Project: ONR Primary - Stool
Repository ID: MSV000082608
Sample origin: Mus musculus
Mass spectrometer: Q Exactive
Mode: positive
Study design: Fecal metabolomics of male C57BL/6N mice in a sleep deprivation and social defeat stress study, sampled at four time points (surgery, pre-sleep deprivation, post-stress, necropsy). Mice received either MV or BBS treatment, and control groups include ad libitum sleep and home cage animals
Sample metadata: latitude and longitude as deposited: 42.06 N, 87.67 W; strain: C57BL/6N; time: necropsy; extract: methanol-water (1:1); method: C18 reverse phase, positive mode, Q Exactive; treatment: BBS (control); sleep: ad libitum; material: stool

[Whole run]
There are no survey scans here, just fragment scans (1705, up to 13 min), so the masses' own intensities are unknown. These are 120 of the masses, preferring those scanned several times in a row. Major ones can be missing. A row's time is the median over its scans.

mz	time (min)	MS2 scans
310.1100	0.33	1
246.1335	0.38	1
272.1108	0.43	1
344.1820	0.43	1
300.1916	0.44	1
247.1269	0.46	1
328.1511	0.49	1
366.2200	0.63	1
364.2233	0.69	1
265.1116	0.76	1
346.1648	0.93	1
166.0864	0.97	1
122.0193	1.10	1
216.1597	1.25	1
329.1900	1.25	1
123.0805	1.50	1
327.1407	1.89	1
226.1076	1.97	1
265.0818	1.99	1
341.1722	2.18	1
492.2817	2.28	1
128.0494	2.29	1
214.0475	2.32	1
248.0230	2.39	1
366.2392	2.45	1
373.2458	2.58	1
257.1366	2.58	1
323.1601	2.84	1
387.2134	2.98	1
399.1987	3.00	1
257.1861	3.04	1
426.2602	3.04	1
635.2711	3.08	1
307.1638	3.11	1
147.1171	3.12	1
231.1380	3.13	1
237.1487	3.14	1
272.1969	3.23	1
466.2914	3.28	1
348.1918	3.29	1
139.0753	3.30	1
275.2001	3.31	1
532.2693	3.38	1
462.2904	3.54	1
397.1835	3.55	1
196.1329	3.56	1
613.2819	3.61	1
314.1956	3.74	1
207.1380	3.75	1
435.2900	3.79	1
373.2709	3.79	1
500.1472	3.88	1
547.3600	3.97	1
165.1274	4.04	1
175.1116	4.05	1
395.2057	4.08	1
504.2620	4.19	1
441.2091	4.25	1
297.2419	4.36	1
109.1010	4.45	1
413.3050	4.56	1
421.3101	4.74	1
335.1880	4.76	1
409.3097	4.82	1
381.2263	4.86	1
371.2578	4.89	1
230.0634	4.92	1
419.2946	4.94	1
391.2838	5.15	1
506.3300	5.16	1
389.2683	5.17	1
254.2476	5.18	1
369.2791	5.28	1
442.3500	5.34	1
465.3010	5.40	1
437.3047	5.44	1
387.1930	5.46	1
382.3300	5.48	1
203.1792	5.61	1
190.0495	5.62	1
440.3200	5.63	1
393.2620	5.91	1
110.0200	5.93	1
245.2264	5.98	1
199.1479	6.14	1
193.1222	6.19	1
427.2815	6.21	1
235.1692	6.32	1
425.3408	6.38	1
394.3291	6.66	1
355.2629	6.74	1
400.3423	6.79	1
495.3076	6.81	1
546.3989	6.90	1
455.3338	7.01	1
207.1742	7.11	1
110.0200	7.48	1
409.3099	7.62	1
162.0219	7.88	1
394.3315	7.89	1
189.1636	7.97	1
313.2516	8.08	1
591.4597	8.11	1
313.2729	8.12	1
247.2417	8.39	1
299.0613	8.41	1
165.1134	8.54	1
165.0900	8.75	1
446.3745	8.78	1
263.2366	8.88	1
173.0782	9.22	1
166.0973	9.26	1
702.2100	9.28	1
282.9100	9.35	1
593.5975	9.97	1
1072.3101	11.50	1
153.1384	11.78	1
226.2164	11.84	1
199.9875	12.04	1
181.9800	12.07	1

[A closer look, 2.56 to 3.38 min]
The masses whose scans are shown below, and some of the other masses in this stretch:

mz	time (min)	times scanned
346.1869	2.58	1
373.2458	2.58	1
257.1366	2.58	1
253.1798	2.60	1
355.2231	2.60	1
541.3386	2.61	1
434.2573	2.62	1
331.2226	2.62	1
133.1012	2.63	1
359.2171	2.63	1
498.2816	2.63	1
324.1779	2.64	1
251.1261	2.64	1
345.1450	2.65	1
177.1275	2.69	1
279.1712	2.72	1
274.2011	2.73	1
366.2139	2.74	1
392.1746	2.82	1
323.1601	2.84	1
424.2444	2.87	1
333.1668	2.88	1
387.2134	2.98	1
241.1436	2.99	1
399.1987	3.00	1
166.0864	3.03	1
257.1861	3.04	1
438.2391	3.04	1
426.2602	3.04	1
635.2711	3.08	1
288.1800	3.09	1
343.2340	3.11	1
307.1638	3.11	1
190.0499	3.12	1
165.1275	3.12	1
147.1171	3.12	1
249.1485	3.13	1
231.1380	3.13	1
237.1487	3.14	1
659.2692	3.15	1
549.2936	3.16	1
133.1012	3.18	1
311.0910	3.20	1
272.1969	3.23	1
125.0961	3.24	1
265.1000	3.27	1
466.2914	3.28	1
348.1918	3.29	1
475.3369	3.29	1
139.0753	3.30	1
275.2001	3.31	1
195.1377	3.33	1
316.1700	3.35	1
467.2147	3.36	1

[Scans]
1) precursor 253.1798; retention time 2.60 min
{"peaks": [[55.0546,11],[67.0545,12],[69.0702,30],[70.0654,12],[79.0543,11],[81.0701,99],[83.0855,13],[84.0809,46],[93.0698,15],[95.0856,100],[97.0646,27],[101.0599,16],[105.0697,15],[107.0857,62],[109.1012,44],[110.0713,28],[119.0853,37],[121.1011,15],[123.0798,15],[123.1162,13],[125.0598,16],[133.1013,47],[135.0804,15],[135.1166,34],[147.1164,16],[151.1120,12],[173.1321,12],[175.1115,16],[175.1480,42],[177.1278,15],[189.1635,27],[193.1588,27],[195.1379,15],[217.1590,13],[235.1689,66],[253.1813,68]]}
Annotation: Precursor loses H2O to 235.1689, 2 H2O to 217.1590, C2H4O2 to 193.1588, CH2O2 + H2O to 189.1635. Low-mass fragments fit 133.1013 C10H13+, 109.1012 C8H13+, 107.0857 C8H11+, 95.0856 C7H11+, 81.0701 C6H9+. No confident formula. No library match.

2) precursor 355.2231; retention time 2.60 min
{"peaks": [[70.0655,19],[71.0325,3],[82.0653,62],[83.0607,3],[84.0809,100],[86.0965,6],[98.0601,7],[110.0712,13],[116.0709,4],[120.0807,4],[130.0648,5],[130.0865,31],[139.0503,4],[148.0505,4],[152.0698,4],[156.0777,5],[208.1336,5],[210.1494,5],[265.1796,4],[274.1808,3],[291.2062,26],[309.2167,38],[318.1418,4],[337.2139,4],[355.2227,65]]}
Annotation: Best ion formula, uncertain: C18H31N2O5+. This scan alone may not settle the call.

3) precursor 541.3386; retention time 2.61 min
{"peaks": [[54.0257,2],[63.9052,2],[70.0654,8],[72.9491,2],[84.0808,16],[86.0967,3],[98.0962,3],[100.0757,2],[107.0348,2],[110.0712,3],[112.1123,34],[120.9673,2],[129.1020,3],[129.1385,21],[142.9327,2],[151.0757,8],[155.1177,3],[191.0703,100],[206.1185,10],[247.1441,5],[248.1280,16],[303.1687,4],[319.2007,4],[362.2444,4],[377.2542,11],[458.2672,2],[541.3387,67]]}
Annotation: Likely formula C30H44N4O5 ([M+H]+, ion C30H45N4O5+).

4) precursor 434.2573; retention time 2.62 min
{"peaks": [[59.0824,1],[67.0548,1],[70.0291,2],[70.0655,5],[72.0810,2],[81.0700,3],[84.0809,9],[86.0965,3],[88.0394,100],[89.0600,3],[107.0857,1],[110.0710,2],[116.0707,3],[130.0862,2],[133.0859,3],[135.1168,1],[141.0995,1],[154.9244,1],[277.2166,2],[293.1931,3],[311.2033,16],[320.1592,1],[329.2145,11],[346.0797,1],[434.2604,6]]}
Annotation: Low-mass fragments fit 88.0394 C3H6NO2+, 84.0809 C5H10N+, 70.0655 C4H8N+. Ranked ion formulas (unconfirmed): C21H40NO6S+ 0.69. Top candidate: [M+H]+ of C21H39NO6S. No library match.

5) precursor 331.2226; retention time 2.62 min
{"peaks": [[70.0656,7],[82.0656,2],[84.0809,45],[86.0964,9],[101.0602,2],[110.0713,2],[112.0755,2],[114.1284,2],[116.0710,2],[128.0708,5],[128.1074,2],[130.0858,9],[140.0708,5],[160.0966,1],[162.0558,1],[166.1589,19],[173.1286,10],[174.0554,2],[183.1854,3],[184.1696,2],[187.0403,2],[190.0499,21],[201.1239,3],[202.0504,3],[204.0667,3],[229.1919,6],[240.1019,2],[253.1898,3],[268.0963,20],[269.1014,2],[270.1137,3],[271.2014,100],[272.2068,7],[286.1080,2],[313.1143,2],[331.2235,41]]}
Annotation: Precursor loses C2H4O2 to 271.2014. Best ion formula, uncertain: C16H31N2O5+. Likely class: Carboxylic acids and derivatives.

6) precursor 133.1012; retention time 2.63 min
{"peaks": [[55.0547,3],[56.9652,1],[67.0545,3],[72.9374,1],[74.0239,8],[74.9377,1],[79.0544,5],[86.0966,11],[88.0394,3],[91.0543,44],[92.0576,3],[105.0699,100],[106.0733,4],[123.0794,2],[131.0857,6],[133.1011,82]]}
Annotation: Precursor loses C2H4 to 105.0699, C3H6 to 91.0543. Low-mass fragments fit 131.0857 C10H11+, 105.0699 C8H9+, 91.0543 C7H7+. Commonly read as 91.0543 (benzyl or tropylium), though other structures fit. No confident formula. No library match.

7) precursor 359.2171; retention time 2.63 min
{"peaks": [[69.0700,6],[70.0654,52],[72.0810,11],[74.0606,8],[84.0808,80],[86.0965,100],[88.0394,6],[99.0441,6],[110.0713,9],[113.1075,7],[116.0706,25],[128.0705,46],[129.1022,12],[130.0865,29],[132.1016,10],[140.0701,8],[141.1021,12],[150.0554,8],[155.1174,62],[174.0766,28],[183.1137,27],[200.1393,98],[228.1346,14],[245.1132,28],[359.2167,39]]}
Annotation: Likely formula C17H30N2O6 ([M+H]+, ion C17H31N2O6+). Likely class: Carboxylic acids and derivatives. This scan alone may not settle the call.

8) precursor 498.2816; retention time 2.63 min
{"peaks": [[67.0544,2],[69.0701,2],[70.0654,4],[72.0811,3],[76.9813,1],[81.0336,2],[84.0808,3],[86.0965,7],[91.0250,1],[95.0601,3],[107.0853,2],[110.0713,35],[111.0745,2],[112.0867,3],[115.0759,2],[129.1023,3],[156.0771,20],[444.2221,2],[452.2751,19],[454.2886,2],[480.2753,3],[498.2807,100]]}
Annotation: Precursor loses CH2O2 to 452.2751. Best ion formula, uncertain: C24H40N3O8+. This scan alone may not settle the call.

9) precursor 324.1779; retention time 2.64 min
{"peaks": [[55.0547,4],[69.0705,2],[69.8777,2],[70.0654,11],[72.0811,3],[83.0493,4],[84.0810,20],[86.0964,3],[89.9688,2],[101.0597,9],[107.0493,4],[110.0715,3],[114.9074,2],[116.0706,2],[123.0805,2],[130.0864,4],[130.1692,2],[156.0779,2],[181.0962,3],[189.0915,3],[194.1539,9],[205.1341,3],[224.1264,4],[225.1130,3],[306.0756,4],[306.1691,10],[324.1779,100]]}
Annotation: Best ion formula, uncertain: C15H27NNaO5+. This scan alone may not settle the call.

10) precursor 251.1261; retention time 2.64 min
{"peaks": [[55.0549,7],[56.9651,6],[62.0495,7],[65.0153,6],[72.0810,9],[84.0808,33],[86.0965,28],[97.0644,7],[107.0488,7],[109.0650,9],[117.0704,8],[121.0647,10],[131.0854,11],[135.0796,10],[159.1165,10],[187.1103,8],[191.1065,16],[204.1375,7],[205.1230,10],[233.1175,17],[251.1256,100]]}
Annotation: Precursor loses C2H4O2 to 191.1065, CH2O2 + H2O to 187.1103. Low-mass fragments fit 159.1165 C12H15+, 131.0854 C10H11+, 121.0647 C8H9O+, 86.0965 C5H12N+, 84.0808 C5H10N+. Commonly read as 86.0965 (leucine or isoleucine immonium), 84.0808 (lysine or pipecolate immonium), though other structures fit. No confident formula. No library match.

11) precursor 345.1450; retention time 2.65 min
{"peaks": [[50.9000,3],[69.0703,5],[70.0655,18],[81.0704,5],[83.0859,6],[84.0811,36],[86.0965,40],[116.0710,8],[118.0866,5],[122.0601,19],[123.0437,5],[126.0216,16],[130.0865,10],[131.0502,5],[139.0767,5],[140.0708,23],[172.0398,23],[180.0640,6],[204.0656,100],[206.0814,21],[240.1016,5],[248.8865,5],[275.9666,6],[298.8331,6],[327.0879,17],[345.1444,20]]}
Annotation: Low-mass fragments fit 140.0708 C7H10NO2+, 122.0601 C7H8NO+, 86.0965 C5H12N+, 84.0811 C5H10N+, 70.0655 C4H8N+. Commonly read as 86.0965 (leucine or isoleucine immonium), 84.0811 (lysine or pipecolate immonium), 70.0655 (proline immonium), though other structures fit. Ranked ion formulas (unconfirmed): C18H21N2O5+ 0.22. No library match.

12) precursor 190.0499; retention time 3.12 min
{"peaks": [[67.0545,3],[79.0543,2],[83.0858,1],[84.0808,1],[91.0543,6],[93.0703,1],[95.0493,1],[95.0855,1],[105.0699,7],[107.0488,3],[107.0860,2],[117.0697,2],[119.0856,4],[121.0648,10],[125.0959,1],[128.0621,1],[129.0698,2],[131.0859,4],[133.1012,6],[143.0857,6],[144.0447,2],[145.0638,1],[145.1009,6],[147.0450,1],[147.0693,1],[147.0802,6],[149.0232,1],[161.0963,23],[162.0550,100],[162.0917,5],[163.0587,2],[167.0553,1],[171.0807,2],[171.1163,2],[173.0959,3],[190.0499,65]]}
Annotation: Likely formula C10H7NO3 ([M+H]+, ion C10H8NO3+). Likely class: Quinolines and derivatives.
Candidates for C10H7NO3 [M+H]+, with the chance of each:
  Kynurenic acid, O=C(O)c1cc(=O)c2ccccc2[nH]1, p=0.31
  8-hydroxy-2-quinolinecarboxylic acid, O=C(O)c1ccc2cccc(O)c2n1, p=0.07
  other, p=0.62

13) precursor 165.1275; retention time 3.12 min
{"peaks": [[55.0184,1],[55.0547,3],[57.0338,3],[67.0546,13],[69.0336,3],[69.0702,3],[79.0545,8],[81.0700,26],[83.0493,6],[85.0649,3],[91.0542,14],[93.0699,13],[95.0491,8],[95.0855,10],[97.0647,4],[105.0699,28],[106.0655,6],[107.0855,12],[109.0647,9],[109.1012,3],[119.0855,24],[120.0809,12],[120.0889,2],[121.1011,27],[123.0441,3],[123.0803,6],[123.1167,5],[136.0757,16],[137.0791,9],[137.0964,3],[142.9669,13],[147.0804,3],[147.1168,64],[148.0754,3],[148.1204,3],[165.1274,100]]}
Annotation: Level 4: C11H17O+.

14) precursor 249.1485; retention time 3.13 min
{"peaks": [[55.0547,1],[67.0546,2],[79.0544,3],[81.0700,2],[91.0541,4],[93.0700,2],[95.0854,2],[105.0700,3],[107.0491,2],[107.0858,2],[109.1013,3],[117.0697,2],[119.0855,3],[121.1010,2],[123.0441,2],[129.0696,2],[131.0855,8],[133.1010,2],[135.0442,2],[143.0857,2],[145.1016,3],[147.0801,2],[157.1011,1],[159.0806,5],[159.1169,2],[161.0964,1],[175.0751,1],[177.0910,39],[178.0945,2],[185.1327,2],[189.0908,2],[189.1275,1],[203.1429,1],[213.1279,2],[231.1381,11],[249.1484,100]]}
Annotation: Likely formula C15H20O3 ([M+H]+, ion C15H21O3+).

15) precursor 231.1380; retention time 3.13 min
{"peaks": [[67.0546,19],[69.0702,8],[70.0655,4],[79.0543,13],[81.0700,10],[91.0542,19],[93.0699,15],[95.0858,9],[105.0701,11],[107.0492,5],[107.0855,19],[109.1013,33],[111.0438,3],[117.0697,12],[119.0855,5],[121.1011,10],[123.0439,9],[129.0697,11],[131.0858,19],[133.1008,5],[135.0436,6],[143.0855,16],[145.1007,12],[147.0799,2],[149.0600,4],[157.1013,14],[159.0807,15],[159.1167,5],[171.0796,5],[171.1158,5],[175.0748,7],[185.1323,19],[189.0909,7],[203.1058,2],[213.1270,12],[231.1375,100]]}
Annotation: Appears at about the same time as scan 14, and together they fit one molecule, C15H20O3, as [M+H]+ there and [M+H-H2O]+ here. The ion is then C15H19O2+.

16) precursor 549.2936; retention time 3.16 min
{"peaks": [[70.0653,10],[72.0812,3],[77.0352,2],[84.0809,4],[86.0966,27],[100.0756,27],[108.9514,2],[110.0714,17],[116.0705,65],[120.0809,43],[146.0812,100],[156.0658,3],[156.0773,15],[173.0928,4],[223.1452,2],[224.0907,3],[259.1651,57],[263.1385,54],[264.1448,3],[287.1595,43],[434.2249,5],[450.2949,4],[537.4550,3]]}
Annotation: Likely formula C27H40N4O8 ([M+H]+, ion C27H41N4O8+). Likely class: Carboxylic acids and derivatives.

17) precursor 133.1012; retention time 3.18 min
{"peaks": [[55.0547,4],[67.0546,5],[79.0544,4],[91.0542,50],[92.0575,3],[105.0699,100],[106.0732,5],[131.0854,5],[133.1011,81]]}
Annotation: Ion formula C10H13+; adduct and structure open.

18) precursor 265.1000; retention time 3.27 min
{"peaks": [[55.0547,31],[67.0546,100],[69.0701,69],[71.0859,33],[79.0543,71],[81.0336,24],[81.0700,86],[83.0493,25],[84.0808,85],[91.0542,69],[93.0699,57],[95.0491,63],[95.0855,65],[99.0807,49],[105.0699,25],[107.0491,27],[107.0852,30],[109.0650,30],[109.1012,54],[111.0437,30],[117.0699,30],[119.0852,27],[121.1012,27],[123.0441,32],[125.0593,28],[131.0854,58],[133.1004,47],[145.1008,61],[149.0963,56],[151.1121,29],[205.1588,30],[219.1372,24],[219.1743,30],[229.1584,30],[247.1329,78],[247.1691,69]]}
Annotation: Low-mass fragments fit 84.0808 C5H10N+, 81.0700 C6H9+, 79.0543 C6H7+, 69.0701 C5H9+, 67.0546 C5H7+. Commonly read as 84.0808 (lysine or pipecolate immonium), though other structures fit. Ranked ion formulas (unconfirmed): C13H17N2O2S+ 0.68. Top candidate: [M+H]+ of C13H16N2O2S. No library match.

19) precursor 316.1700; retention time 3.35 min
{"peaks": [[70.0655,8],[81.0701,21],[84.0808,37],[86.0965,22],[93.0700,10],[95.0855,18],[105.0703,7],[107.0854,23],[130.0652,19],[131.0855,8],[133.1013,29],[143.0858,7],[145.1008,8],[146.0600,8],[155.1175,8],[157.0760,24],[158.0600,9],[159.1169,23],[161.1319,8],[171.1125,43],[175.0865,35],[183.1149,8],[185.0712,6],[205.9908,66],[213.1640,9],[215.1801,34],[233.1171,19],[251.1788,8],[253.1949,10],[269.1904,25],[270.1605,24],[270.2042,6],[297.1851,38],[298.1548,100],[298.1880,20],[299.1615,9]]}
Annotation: Low-mass fragments fit 133.1013 C10H13+, 107.0854 C8H11+, 86.0965 C5H12N+, 84.0808 C5H10N+, 81.0701 C6H9+. Commonly read as 86.0965 (leucine or isoleucine immonium), 84.0808 (lysine or pipecolate immonium), though other structures fit. No confident formula. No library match.

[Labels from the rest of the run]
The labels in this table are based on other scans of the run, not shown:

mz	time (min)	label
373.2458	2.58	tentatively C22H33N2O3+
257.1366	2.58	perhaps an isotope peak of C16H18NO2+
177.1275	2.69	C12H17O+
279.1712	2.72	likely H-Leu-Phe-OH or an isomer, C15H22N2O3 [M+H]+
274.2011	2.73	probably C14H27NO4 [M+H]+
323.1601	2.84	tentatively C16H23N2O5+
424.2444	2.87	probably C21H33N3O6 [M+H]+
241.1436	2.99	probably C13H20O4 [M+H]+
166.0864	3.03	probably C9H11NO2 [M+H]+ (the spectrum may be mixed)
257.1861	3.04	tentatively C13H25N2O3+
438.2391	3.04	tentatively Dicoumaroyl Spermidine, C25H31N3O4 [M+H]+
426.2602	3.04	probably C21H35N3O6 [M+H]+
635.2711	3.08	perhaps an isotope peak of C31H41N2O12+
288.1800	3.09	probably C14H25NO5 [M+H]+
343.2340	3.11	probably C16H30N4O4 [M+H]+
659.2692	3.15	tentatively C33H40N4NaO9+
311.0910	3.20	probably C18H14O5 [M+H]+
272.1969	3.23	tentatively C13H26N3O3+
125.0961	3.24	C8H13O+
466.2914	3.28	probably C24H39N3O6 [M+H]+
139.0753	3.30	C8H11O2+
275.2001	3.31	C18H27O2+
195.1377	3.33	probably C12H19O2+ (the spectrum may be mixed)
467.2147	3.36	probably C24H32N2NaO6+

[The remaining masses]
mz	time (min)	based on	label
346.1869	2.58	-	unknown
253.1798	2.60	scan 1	unknown
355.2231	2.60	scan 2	tentatively C18H31N2O5+
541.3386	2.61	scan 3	probably C30H44N4O5 [M+H]+
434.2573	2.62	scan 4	unknown
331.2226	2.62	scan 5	tentatively C16H31N2O5+
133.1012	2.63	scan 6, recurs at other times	unknown (perhaps background, or a peak's tail)
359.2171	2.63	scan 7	probably C17H30N2O6 [M+H]+
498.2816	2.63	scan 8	tentatively C24H40N3O8+
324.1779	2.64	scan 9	tentatively C15H27NNaO5+
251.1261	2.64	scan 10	unknown
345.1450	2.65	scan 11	unknown
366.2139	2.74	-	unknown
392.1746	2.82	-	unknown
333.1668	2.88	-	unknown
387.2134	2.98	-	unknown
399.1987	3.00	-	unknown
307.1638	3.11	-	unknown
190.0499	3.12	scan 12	probably C10H7NO3 [M+H]+
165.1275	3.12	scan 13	C11H17O+
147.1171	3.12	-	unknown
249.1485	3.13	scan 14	probably C15H20O3 [M+H]+
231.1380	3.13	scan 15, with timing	probably [M+H-H2O]+ of the molecule that gives 249.1485 (C15H20O3)
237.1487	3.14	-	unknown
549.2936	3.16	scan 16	probably C27H40N4O8 [M+H]+
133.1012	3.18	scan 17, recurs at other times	C10H13+ (perhaps background, or a peak's tail)
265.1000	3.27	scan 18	unknown
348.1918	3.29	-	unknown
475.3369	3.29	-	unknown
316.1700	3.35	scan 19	unknown

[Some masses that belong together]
- At 3.13 min, 2 masses probably come from one molecule, C15H20O3: 249.1485 [M+H]+ and 231.1380 [M+H-H2O]+.